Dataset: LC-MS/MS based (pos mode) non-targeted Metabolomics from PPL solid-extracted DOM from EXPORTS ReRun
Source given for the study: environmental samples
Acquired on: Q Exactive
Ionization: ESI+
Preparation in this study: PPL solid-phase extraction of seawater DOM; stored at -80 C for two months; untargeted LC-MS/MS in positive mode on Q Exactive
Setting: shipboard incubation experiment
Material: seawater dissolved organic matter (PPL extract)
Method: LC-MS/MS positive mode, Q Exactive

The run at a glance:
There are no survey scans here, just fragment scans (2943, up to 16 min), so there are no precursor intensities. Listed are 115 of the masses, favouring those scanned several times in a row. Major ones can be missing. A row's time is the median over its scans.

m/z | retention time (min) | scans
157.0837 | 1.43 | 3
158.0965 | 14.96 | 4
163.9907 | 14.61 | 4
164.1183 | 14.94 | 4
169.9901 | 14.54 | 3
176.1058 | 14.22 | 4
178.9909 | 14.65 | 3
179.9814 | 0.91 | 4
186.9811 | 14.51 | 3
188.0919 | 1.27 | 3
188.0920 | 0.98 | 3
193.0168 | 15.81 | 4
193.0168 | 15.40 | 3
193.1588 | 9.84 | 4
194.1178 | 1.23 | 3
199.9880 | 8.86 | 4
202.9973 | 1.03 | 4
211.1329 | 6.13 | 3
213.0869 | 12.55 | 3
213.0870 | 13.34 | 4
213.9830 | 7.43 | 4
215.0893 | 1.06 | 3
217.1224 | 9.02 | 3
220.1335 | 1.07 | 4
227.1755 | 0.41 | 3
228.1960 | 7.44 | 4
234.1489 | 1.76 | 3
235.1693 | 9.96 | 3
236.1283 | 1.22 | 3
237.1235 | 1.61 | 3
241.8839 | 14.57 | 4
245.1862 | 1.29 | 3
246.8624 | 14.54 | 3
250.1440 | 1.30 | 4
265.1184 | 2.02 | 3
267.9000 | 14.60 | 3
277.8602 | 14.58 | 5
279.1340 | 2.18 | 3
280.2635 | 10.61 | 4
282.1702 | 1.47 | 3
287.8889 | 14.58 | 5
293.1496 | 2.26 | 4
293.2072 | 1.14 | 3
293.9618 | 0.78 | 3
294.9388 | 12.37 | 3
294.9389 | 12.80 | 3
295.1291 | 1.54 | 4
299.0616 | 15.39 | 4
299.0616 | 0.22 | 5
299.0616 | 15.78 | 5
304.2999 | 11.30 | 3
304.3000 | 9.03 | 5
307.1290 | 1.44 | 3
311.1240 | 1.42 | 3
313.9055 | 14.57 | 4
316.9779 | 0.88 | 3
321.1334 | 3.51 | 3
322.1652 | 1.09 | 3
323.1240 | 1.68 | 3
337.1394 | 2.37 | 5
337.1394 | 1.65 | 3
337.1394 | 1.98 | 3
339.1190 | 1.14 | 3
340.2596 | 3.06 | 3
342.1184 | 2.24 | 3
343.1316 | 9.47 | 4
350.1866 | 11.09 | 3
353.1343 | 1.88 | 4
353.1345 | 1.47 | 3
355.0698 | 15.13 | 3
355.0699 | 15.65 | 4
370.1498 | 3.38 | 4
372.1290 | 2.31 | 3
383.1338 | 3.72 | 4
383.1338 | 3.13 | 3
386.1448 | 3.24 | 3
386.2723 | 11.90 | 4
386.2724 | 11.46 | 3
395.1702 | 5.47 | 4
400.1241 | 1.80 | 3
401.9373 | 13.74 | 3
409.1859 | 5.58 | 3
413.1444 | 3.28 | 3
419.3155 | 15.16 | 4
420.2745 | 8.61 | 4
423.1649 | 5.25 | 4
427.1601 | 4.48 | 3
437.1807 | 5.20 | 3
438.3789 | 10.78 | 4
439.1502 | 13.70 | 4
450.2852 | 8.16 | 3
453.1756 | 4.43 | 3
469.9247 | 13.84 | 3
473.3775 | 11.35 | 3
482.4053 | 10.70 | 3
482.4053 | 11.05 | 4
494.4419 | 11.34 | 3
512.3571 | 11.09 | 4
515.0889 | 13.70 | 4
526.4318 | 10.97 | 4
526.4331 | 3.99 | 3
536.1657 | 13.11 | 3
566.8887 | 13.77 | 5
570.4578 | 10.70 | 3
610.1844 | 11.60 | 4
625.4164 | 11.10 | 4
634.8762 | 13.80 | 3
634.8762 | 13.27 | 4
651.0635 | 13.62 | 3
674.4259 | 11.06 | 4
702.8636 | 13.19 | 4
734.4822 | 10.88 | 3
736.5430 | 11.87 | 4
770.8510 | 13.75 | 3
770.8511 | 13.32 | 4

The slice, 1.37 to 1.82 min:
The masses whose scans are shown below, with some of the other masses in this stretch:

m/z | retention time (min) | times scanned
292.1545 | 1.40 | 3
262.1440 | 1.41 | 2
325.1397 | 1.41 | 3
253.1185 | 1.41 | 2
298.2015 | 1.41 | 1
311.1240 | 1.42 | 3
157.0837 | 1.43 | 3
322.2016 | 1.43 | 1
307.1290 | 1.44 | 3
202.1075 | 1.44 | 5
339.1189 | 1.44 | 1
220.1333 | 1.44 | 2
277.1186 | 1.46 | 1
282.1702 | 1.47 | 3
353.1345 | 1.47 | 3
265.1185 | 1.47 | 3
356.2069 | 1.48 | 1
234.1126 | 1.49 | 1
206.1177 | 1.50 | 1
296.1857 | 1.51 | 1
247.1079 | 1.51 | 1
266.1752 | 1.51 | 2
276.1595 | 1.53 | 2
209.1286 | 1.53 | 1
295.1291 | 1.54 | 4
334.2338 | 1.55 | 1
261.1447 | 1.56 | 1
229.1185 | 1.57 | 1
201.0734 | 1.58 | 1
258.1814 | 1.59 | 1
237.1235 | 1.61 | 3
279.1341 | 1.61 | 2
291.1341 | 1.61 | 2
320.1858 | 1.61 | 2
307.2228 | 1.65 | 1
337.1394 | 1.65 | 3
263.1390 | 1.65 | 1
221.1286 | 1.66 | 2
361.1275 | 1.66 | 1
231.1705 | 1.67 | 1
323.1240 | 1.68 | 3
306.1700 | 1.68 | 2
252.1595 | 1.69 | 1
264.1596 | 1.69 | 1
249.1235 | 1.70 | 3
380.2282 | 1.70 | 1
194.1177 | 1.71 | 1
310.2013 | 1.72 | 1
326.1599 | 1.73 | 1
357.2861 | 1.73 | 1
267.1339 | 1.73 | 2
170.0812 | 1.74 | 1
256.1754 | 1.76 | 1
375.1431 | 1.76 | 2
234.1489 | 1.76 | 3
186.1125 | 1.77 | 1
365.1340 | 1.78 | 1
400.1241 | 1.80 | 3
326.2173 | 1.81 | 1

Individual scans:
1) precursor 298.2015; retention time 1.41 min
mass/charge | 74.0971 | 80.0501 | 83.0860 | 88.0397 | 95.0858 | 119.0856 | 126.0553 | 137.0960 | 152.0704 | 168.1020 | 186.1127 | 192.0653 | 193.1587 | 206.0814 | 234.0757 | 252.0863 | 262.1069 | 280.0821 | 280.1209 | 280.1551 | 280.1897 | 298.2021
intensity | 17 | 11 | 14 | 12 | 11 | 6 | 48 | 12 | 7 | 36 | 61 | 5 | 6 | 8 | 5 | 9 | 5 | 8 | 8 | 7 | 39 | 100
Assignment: Composition C16H28NO4+; not identified further.
Peak formulas, by exact mass: 74.0971 = C4H12N+; 80.0501 = C5H6N+; 83.0860 = C6H11+; 88.0397 = C3H6NO2+; 95.0858 = C7H11+; 119.0856 = C9H11+; 126.0553 = C6H8NO2+; 137.0960 = C9H13O+; 152.0704 = C8H10NO2+; 168.1020 = C9H14NO2+; 186.1127 = C9H16NO3+; 193.1587 = C13H21O+; 298.2021 = precursor

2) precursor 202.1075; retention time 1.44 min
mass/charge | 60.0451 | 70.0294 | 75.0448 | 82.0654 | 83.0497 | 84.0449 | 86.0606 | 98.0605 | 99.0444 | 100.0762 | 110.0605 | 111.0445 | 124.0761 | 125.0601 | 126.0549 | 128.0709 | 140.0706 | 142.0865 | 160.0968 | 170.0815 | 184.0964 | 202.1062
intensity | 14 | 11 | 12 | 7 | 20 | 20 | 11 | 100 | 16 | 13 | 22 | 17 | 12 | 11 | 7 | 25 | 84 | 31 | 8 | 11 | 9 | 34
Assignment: Composition C9H16NO4+; not identified further.
Peak formulas, by exact mass: 60.0451 = C2H6NO+; 70.0294 = C3H4NO+; 75.0448 = C3H7O2+; 82.0654 = C5H8N+; 83.0497 = C5H7O+; 84.0449 = C4H6NO+; 86.0606 = C4H8NO+; 98.0605 = C5H8NO+; 99.0444 = C5H7O2+; 100.0762 = C5H10NO+; 110.0605 = C6H8NO+; 111.0445 = C6H7O2+; 124.0761 = C7H10NO+; 125.0601 = C7H9O2+; 126.0549 = C6H8NO2+; 128.0709 = C6H10NO2+; 140.0706 = C7H10NO2+; 142.0865 = C7H12NO2+; 160.0968 = C7H14NO3+; 170.0815 = C8H12NO3+; 184.0964 = C9H14NO3+; 202.1062 = precursor

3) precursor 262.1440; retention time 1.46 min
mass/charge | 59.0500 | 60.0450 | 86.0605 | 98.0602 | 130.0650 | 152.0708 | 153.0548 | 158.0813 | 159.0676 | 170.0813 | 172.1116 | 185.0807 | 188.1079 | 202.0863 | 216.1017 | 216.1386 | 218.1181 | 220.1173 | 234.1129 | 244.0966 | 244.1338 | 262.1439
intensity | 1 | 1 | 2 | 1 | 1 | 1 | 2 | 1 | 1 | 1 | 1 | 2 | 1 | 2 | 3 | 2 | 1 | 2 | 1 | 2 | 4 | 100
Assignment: Composition C15H20NO3+; not identified further.
Peak formulas, by exact mass: 59.0500 = C3H7O+; 60.0450 = C2H6NO+; 86.0605 = C4H8NO+; 98.0602 = C5H8NO+; 130.0650 = C9H8N+; 152.0708 = C8H10NO2+; 153.0548 = C8H9O3+; 158.0813 = C7H12NO3+; 159.0676 = C10H9NO+•; 170.0813 = C8H12NO3+; 188.1079 = C12H14NO+; 202.0863 = C12H12NO2+; 216.1017 = C13H14NO2+; 216.1386 = C14H18NO+; 218.1181 = C13H16NO2+; 234.1129 = C13H16NO3+; 244.1338 = C15H18NO2+; 262.1439 = precursor

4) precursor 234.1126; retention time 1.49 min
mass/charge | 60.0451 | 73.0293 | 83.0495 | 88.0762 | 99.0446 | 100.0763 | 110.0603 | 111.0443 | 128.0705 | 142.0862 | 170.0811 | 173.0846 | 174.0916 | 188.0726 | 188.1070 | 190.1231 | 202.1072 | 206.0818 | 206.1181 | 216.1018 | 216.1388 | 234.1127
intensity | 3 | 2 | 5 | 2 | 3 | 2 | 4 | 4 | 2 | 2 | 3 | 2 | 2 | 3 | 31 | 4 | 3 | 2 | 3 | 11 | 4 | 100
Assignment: Composition C13H16NO3+; not identified further.
Peak formulas, by exact mass: 60.0451 = C2H6NO+; 73.0293 = C3H5O2+; 83.0495 = C5H7O+; 88.0762 = C4H10NO+; 99.0446 = C5H7O2+; 100.0763 = C5H10NO+; 110.0603 = C6H8NO+; 111.0443 = C6H7O2+; 128.0705 = C6H10NO2+; 142.0862 = C7H12NO2+; 170.0811 = C8H12NO3+; 174.0916 = C11H12NO+; 188.1070 = C12H14NO+; 190.1231 = C12H16NO+; 206.0818 = C11H12NO3+; 206.1181 = C12H16NO2+; 216.1018 = C13H14NO2+; 234.1127 = precursor

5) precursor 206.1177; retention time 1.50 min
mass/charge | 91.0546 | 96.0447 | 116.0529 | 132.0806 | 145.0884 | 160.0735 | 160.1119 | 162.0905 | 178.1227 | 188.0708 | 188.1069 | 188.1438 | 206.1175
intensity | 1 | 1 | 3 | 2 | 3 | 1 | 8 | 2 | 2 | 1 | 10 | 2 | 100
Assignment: Composition C12H16NO2+; not identified further.
Peak formulas, by exact mass: 91.0546 = C7H7+; 96.0447 = C5H6NO+; 132.0806 = C9H10N+; 145.0884 = C10H11N+•; 160.1119 = C11H14N+; 178.1227 = C11H16NO+; 188.1069 = C12H14NO+; 206.1175 = precursor

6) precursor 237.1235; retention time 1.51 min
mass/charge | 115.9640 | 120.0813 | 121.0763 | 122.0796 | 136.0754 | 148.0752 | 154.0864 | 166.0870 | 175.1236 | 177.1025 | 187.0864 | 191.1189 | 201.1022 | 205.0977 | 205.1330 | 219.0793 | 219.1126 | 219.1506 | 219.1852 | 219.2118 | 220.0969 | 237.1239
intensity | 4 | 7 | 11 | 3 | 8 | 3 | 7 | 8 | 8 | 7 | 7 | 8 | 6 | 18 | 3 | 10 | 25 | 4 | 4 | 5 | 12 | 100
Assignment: Composition C12H17N2O3+; not identified further.
Peak formulas, by exact mass: 120.0813 = C8H10N+; 121.0763 = C7H9N2+; 136.0754 = C8H10NO+; 154.0864 = C8H12NO2+; 166.0870 = C9H12NO2+; 175.1236 = C11H15N2+; 177.1025 = C10H13N2O+; 187.0864 = C11H11N2O+; 191.1189 = C11H15N2O+; 201.1022 = C12H13N2O+; 205.0977 = C11H13N2O2+; 219.1126 = C12H15N2O2+; 220.0969 = C12H14NO3+; 237.1239 = precursor

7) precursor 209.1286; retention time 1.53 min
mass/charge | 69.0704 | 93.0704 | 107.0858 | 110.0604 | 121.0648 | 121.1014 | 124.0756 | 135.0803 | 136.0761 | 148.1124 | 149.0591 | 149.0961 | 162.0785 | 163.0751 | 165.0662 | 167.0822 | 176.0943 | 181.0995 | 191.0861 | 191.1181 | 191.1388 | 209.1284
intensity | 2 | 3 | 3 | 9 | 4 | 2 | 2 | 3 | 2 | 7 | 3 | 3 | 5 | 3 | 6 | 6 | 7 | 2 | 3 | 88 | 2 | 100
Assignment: Composition C11H17N2O2+; not identified further.
Peak formulas, by exact mass: 110.0604 = C6H8NO+; 121.0648 = C8H9O+; 148.1124 = C10H14N+; 165.0662 = C8H9N2O2+; 167.0822 = C8H11N2O2+; 191.1181 = C11H15N2O+; 209.1284 = precursor

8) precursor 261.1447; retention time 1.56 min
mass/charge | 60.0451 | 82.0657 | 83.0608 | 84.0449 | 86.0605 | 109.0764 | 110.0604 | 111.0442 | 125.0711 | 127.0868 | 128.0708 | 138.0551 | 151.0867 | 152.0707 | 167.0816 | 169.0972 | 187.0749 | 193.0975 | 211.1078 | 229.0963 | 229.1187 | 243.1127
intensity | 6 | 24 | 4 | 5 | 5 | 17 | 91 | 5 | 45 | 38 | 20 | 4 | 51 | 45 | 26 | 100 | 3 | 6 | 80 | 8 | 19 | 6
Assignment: Ion C11H21N2O5+, likely [M+H]+ of C11H20N2O5; structure open. Class: Organooxygen compounds.
Peak formulas, by exact mass: 60.0451 = C2H6NO+; 82.0657 = C5H8N+; 84.0449 = C4H6NO+; 86.0605 = C4H8NO+; 109.0764 = C6H9N2+; 110.0604 = C6H8NO+; 111.0442 = C6H7O2+; 125.0711 = C6H9N2O+; 127.0868 = C6H11N2O+; 128.0708 = C6H10NO2+; 151.0867 = C8H11N2O+; 152.0707 = C8H10NO2+; 167.0816 = C8H11N2O2+; 169.0972 = C8H13N2O2+; 193.0975 = C10H13N2O2+; 211.1078 = C10H15N2O3+; 229.1187 = C10H17N2O4+

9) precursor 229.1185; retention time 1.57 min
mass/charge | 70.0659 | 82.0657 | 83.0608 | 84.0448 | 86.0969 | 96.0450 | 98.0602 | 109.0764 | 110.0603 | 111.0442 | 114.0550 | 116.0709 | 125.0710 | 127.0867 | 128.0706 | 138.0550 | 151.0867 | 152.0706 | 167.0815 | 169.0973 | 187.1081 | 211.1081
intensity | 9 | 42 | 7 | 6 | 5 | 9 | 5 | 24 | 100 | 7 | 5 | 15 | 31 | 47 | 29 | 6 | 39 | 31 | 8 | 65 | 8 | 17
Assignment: Composition C10H17N2O4+; not identified further.
Peak formulas, by exact mass: 70.0659 = C4H8N+; 82.0657 = C5H8N+; 83.0608 = C4H7N2+; 84.0448 = C4H6NO+; 86.0969 = C5H12N+; 96.0450 = C5H6NO+; 98.0602 = C5H8NO+; 109.0764 = C6H9N2+; 110.0603 = C6H8NO+; 111.0442 = C6H7O2+; 114.0550 = C5H8NO2+; 116.0709 = C5H10NO2+; 125.0710 = C6H9N2O+; 127.0867 = C6H11N2O+; 128.0706 = C6H10NO2+; 138.0550 = C7H8NO2+; 151.0867 = C8H11N2O+; 152.0706 = C8H10NO2+; 167.0815 = C8H11N2O2+; 169.0973 = C8H13N2O2+; 187.1081 = C8H15N2O3+; 211.1081 = C10H15N2O3+

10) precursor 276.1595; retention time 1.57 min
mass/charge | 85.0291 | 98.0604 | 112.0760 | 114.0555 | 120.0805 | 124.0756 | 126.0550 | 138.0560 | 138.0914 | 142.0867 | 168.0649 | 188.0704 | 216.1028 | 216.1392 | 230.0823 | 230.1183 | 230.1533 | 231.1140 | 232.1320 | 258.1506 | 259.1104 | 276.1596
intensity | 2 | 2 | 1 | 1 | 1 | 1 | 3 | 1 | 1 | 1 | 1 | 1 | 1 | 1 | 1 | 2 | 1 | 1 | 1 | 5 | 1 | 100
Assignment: Composition C16H22NO3+; not identified further.
Peak formulas, by exact mass: 85.0291 = C4H5O2+; 98.0604 = C5H8NO+; 112.0760 = C6H10NO+; 114.0555 = C5H8NO2+; 120.0805 = C8H10N+; 124.0756 = C7H10NO+; 126.0550 = C6H8NO2+; 138.0560 = C7H8NO2+; 138.0914 = C8H12NO+; 142.0867 = C7H12NO2+; 188.0704 = C11H10NO2+; 216.1028 = C13H14NO2+; 216.1392 = C14H18NO+; 230.1183 = C14H16NO2+; 258.1506 = C16H20NO2+; 276.1596 = precursor
Structure candidates, most likely first: Annotine, CC12CC34C5CCCN3CC=CC4(O)C1CC5OC2=O as [M+H]+ 0.19; Sieboldine A, CC1CC(=O)C23CCCN(O)C4CCC2(O4)C(=O)CC3C1 as [M+H-H2O]+ 0.04; CCCC12C3CCCN1C=CC(=O)C2C1CC3OC1=O as [M+H]+ 0.04; not listed 0.73

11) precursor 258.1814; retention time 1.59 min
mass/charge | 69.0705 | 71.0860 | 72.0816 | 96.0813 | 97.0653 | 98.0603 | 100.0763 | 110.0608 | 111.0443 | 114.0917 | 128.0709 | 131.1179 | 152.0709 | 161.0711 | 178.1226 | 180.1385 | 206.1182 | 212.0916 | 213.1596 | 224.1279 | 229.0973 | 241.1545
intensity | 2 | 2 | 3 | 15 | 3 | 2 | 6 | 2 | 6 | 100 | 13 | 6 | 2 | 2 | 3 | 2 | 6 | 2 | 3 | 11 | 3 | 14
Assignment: Ion C12H24N3O3+, likely [M+H]+ of C12H23N3O3; structure open.
Peak formulas, by exact mass: 96.0813 = C6H10N+; 100.0763 = C5H10NO+; 111.0443 = C6H7O2+; 114.0917 = C6H12NO+; 128.0709 = C6H10NO2+; 131.1179 = C6H15N2O+; 241.1545 = C12H21N2O3+
Structure candidates for C12H23N3O3 [M+H]+, most likely first: NC(=O)CCCCCNC(=O)CCCCC(N)=O (in silico) 0.18; not listed 0.82

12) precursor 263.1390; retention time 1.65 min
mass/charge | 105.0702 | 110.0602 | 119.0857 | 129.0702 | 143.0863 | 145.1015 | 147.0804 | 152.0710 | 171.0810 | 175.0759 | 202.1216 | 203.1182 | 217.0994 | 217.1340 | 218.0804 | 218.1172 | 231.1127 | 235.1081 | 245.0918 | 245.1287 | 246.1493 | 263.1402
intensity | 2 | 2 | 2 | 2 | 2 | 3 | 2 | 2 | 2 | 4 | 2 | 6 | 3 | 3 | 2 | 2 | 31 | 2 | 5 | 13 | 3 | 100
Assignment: Composition C14H19N2O3+; not identified further.
Peak formulas, by exact mass: 105.0702 = C8H9+; 110.0602 = C6H8NO+; 119.0857 = C9H11+; 129.0702 = C10H9+; 143.0863 = C11H11+; 145.1015 = C11H13+; 147.0804 = C10H11O+; 152.0710 = C8H10NO2+; 171.0810 = C12H11O+; 175.0759 = C11H11O2+; 203.1182 = C12H15N2O+; 217.1340 = C13H17N2O+; 231.1127 = C13H15N2O2+; 235.1081 = C12H15N2O3+; 245.1287 = C14H17N2O2+; 263.1402 = precursor

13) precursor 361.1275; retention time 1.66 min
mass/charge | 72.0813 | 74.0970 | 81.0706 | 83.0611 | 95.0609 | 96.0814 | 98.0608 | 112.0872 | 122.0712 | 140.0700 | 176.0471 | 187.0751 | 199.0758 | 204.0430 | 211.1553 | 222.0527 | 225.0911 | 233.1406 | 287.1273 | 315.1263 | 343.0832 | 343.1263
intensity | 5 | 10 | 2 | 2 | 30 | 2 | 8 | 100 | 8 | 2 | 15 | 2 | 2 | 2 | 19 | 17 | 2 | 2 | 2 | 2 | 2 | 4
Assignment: By mass alone: 112.0872 C5H10N3+, 98.0608 C5H8NO+, 95.0609 C5H7N2+, 74.0970 C4H12N+, 72.0813 C4H10N+.

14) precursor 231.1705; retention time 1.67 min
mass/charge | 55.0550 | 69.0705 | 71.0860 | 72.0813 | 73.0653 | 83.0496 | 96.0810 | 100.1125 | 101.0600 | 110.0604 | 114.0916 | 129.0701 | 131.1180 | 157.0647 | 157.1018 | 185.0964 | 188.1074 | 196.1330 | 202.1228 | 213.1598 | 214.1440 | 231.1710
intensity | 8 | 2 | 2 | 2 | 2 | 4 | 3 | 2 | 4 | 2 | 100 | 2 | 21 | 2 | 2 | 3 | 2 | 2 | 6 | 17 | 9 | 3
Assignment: Composition C11H23N2O3+; not identified further.
Peak formulas, by exact mass: 55.0550 = C4H7+; 101.0600 = C5H9O2+; 114.0916 = C6H12NO+; 131.1180 = C6H15N2O+; 213.1598 = C11H21N2O2+; 214.1440 = C11H20NO3+; 231.1710 = precursor
Structure candidates for C11H22N2O3 [M+H]+, most likely first: 6-(5-hydroxypentanoylamino)hexanamide, NC(=O)CCCCCNC(=O)CCCCO 0.25; not listed 0.75

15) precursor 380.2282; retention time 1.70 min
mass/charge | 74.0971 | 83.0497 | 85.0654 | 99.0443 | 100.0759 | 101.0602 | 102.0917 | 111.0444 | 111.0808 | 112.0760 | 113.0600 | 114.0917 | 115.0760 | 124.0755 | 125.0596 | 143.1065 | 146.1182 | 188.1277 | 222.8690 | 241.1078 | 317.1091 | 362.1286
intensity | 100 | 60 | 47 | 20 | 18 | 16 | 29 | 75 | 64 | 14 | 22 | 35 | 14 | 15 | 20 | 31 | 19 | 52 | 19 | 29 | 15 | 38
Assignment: Candidate ion formulas, none certain: C17H34NO8+, score 0.47. By mass alone: 146.1182 C7H16NO2+, 115.0760 C6H11O2+, 114.0917 C6H12NO+, 113.0600 C6H9O2+, 112.0760 C6H10NO+, 111.0808 C7H11O+, 111.0444 C6H7O2+, 102.0917 C5H12NO+, 101.0602 C5H9O2+, 100.0759 C5H10NO+, 99.0443 C5H7O2+, 85.0654 C5H9O+, 83.0497 C5H7O+, 74.0971 C4H12N+.

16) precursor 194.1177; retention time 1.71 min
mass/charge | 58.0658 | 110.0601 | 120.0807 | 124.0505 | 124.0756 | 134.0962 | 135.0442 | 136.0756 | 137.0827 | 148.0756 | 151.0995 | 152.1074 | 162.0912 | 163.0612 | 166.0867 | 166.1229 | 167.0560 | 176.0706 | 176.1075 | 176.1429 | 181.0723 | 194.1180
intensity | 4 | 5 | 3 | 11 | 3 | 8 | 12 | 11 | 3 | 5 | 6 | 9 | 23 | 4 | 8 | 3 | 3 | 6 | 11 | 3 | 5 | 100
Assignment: Composition C11H16NO2+; not identified further.
Peak formulas, by exact mass: 58.0658 = C3H8N+; 110.0601 = C6H8NO+; 120.0807 = C8H10N+; 124.0756 = C7H10NO+; 134.0962 = C9H12N+; 135.0442 = C8H7O2+; 136.0756 = C8H10NO+; 148.0756 = C9H10NO+; 151.0995 = C9H13NO+•; 152.1074 = C9H14NO+; 162.0912 = C10H12NO+; 166.0867 = C9H12NO2+; 166.1229 = C10H16NO+; 176.1075 = C11H14NO+; 194.1180 = precursor

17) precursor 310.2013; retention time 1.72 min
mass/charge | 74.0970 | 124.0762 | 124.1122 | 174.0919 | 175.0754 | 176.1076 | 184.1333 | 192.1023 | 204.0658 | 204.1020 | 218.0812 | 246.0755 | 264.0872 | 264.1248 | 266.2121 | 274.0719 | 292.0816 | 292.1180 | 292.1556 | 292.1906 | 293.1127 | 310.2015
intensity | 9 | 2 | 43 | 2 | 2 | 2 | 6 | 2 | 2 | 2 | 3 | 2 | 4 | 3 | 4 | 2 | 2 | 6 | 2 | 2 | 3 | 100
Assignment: Composition C17H28NO4+; not identified further.
Peak formulas, by exact mass: 74.0970 = C4H12N+; 124.0762 = C7H10NO+; 124.1122 = C8H14N+; 176.1076 = C11H14NO+; 184.1333 = C10H18NO2+; 192.1023 = C11H14NO2+; 266.2121 = C16H28NO2+; 310.2015 = precursor

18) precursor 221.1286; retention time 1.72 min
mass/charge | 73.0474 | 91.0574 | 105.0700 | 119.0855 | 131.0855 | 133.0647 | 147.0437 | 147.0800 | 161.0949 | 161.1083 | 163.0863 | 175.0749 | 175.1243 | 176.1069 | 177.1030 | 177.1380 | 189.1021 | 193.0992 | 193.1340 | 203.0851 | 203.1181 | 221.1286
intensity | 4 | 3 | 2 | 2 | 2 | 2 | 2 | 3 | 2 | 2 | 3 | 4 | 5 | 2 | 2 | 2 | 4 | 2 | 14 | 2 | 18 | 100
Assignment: Composition C12H17N2O2+; not identified further.
Peak formulas, by exact mass: 105.0700 = C8H9+; 119.0855 = C9H11+; 131.0855 = C10H11+; 133.0647 = C9H9O+; 147.0437 = C9H7O2+; 147.0800 = C10H11O+; 161.1083 = C10H13N2+; 163.0863 = C9H11N2O+; 175.1243 = C11H15N2+; 176.1069 = C11H14NO+; 177.1030 = C10H13N2O+; 189.1021 = C11H13N2O+; 193.1340 = C11H17N2O+; 203.1181 = C12H15N2O+; 221.1286 = precursor

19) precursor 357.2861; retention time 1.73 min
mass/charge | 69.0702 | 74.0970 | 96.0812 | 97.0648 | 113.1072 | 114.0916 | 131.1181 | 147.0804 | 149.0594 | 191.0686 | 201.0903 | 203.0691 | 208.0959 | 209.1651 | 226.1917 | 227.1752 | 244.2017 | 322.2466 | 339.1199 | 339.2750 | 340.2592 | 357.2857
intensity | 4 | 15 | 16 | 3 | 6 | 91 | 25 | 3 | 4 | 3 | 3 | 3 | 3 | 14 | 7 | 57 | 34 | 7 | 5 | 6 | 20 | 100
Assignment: Ion C18H37N4O3+, likely [M+H]+ of C18H36N4O3; structure open.
Peak formulas, by exact mass: 69.0702 = C5H9+; 74.0970 = C4H12N+; 96.0812 = C6H10N+; 113.1072 = C6H13N2+; 114.0916 = C6H12NO+; 131.1181 = C6H15N2O+; 149.0594 = C9H9O2+; 209.1651 = C12H21N2O+; 226.1917 = C12H24N3O+; 227.1752 = C12H23N2O2+; 357.2857 = precursor
Structure candidates for C18H36N4O3 [M+H]+, most likely first: NCCCCCC(=O)NCCCCCC(=O)NCCCCCC(N)=O (in silico) 0.21; not listed 0.79

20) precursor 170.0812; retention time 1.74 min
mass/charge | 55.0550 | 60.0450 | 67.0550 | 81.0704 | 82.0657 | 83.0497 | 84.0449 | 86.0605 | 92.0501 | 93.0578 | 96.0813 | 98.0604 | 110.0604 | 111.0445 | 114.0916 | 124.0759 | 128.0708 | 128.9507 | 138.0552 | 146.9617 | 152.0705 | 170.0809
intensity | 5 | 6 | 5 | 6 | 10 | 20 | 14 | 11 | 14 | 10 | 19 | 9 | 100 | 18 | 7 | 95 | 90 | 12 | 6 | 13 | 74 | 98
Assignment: Composition C8H12NO3+; not identified further.
Peak formulas, by exact mass: 55.0550 = C4H7+; 60.0450 = C2H6NO+; 67.0550 = C5H7+; 81.0704 = C6H9+; 82.0657 = C5H8N+; 83.0497 = C5H7O+; 84.0449 = C4H6NO+; 86.0605 = C4H8NO+; 92.0501 = C6H6N+; 93.0578 = C6H7N+•; 96.0813 = C6H10N+; 98.0604 = C5H8NO+; 110.0604 = C6H8NO+; 111.0445 = C6H7O2+; 114.0916 = C6H12NO+; 124.0759 = C7H10NO+; 128.0708 = C6H10NO2+; 138.0552 = C7H8NO2+; 152.0705 = C8H10NO2+; 170.0809 = precursor

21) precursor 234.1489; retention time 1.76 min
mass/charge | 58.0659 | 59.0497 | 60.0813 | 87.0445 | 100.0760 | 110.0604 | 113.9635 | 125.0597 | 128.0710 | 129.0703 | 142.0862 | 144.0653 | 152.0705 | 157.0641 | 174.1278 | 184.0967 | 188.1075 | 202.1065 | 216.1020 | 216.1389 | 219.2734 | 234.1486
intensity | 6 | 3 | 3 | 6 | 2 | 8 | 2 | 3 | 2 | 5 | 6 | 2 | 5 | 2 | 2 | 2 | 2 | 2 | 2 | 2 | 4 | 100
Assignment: Composition C14H20NO2+; not identified further.
Peak formulas, by exact mass: 58.0659 = C3H8N+; 59.0497 = C3H7O+; 60.0813 = C3H10N+; 87.0445 = C4H7O2+; 100.0760 = C5H10NO+; 110.0604 = C6H8NO+; 125.0597 = C7H9O2+; 128.0710 = C6H10NO2+; 129.0703 = C10H9+; 142.0862 = C7H12NO2+; 152.0705 = C8H10NO2+; 174.1278 = C12H16N+; 188.1075 = C12H14NO+; 216.1389 = C14H18NO+; 234.1486 = precursor

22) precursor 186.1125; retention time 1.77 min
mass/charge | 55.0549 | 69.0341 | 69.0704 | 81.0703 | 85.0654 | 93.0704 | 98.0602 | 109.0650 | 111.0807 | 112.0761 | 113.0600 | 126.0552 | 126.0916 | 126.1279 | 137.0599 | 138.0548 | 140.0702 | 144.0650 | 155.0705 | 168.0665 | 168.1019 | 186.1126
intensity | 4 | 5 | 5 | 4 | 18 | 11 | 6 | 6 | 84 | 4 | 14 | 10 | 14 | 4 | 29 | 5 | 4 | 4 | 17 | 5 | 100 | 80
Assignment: Composition C9H16NO3+; not identified further.
Peak formulas, by exact mass: 69.0341 = C4H5O+; 69.0704 = C5H9+; 81.0703 = C6H9+; 85.0654 = C5H9O+; 93.0704 = C7H9+; 98.0602 = C5H8NO+; 109.0650 = C7H9O+; 111.0807 = C7H11O+; 112.0761 = C6H10NO+; 113.0600 = C6H9O2+; 126.0552 = C6H8NO2+; 126.0916 = C7H12NO+; 137.0599 = C8H9O2+; 138.0548 = C7H8NO2+; 140.0702 = C7H10NO2+; 144.0650 = C6H10NO3+; 155.0705 = C8H11O3+; 168.1019 = C9H14NO2+; 186.1126 = precursor

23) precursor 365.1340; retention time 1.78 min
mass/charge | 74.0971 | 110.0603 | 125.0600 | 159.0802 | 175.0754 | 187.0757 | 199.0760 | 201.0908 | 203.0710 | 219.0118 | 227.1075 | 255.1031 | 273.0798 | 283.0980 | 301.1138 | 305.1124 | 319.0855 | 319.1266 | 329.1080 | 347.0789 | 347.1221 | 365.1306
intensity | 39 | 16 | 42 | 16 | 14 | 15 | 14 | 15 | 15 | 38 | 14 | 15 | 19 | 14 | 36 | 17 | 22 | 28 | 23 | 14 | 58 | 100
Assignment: Probably not a sample metabolite as such: calcium adduct ion, CaC17H27NO3S+.

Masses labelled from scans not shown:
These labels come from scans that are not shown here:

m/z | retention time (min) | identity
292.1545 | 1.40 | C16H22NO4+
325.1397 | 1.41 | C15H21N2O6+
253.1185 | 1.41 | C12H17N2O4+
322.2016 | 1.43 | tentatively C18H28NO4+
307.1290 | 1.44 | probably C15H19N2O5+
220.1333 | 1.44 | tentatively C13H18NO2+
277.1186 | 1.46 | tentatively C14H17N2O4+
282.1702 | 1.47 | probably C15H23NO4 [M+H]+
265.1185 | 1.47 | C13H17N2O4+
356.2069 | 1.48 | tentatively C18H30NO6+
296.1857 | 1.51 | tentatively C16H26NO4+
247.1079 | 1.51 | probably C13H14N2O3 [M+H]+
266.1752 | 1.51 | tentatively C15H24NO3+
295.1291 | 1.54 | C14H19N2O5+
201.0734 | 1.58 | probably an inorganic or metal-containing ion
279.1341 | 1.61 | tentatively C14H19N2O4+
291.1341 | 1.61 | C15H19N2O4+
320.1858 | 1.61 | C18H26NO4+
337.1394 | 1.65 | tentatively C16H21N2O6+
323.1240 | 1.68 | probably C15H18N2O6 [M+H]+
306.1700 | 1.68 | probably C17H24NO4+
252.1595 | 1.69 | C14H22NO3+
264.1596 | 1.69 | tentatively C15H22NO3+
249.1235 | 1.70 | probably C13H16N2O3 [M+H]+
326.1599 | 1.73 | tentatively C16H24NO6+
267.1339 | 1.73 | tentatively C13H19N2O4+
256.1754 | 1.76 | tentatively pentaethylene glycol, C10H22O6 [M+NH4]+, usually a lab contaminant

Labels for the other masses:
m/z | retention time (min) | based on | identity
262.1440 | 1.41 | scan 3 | C15H20NO3+
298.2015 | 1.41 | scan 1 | C16H28NO4+
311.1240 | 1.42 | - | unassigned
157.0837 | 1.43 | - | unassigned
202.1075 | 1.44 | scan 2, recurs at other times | C9H16NO4+ (perhaps background, or a peak's tail)
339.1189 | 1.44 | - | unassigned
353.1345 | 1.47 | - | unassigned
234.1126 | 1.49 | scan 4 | C13H16NO3+
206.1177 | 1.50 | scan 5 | C12H16NO2+
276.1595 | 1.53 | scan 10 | C16H22NO3+
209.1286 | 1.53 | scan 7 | C11H17N2O2+
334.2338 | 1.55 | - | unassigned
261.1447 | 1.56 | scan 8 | probably C11H20N2O5 [M+H]+
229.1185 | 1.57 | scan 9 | C10H17N2O4+
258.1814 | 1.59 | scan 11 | probably C12H23N3O3 [M+H]+
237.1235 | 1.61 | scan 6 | C12H17N2O3+
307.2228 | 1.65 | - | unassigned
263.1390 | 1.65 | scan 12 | C14H19N2O3+
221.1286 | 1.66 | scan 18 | C12H17N2O2+
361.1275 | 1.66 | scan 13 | unassigned
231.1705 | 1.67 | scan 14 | C11H23N2O3+
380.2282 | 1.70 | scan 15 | unassigned
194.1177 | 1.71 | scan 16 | C11H16NO2+
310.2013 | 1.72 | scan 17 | C17H28NO4+
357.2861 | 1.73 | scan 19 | probably C18H36N4O3 [M+H]+
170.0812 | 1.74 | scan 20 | C8H12NO3+
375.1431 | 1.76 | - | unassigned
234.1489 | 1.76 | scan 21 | C14H20NO2+
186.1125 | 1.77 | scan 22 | C9H16NO3+
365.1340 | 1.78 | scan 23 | probably a calcium adduct ion
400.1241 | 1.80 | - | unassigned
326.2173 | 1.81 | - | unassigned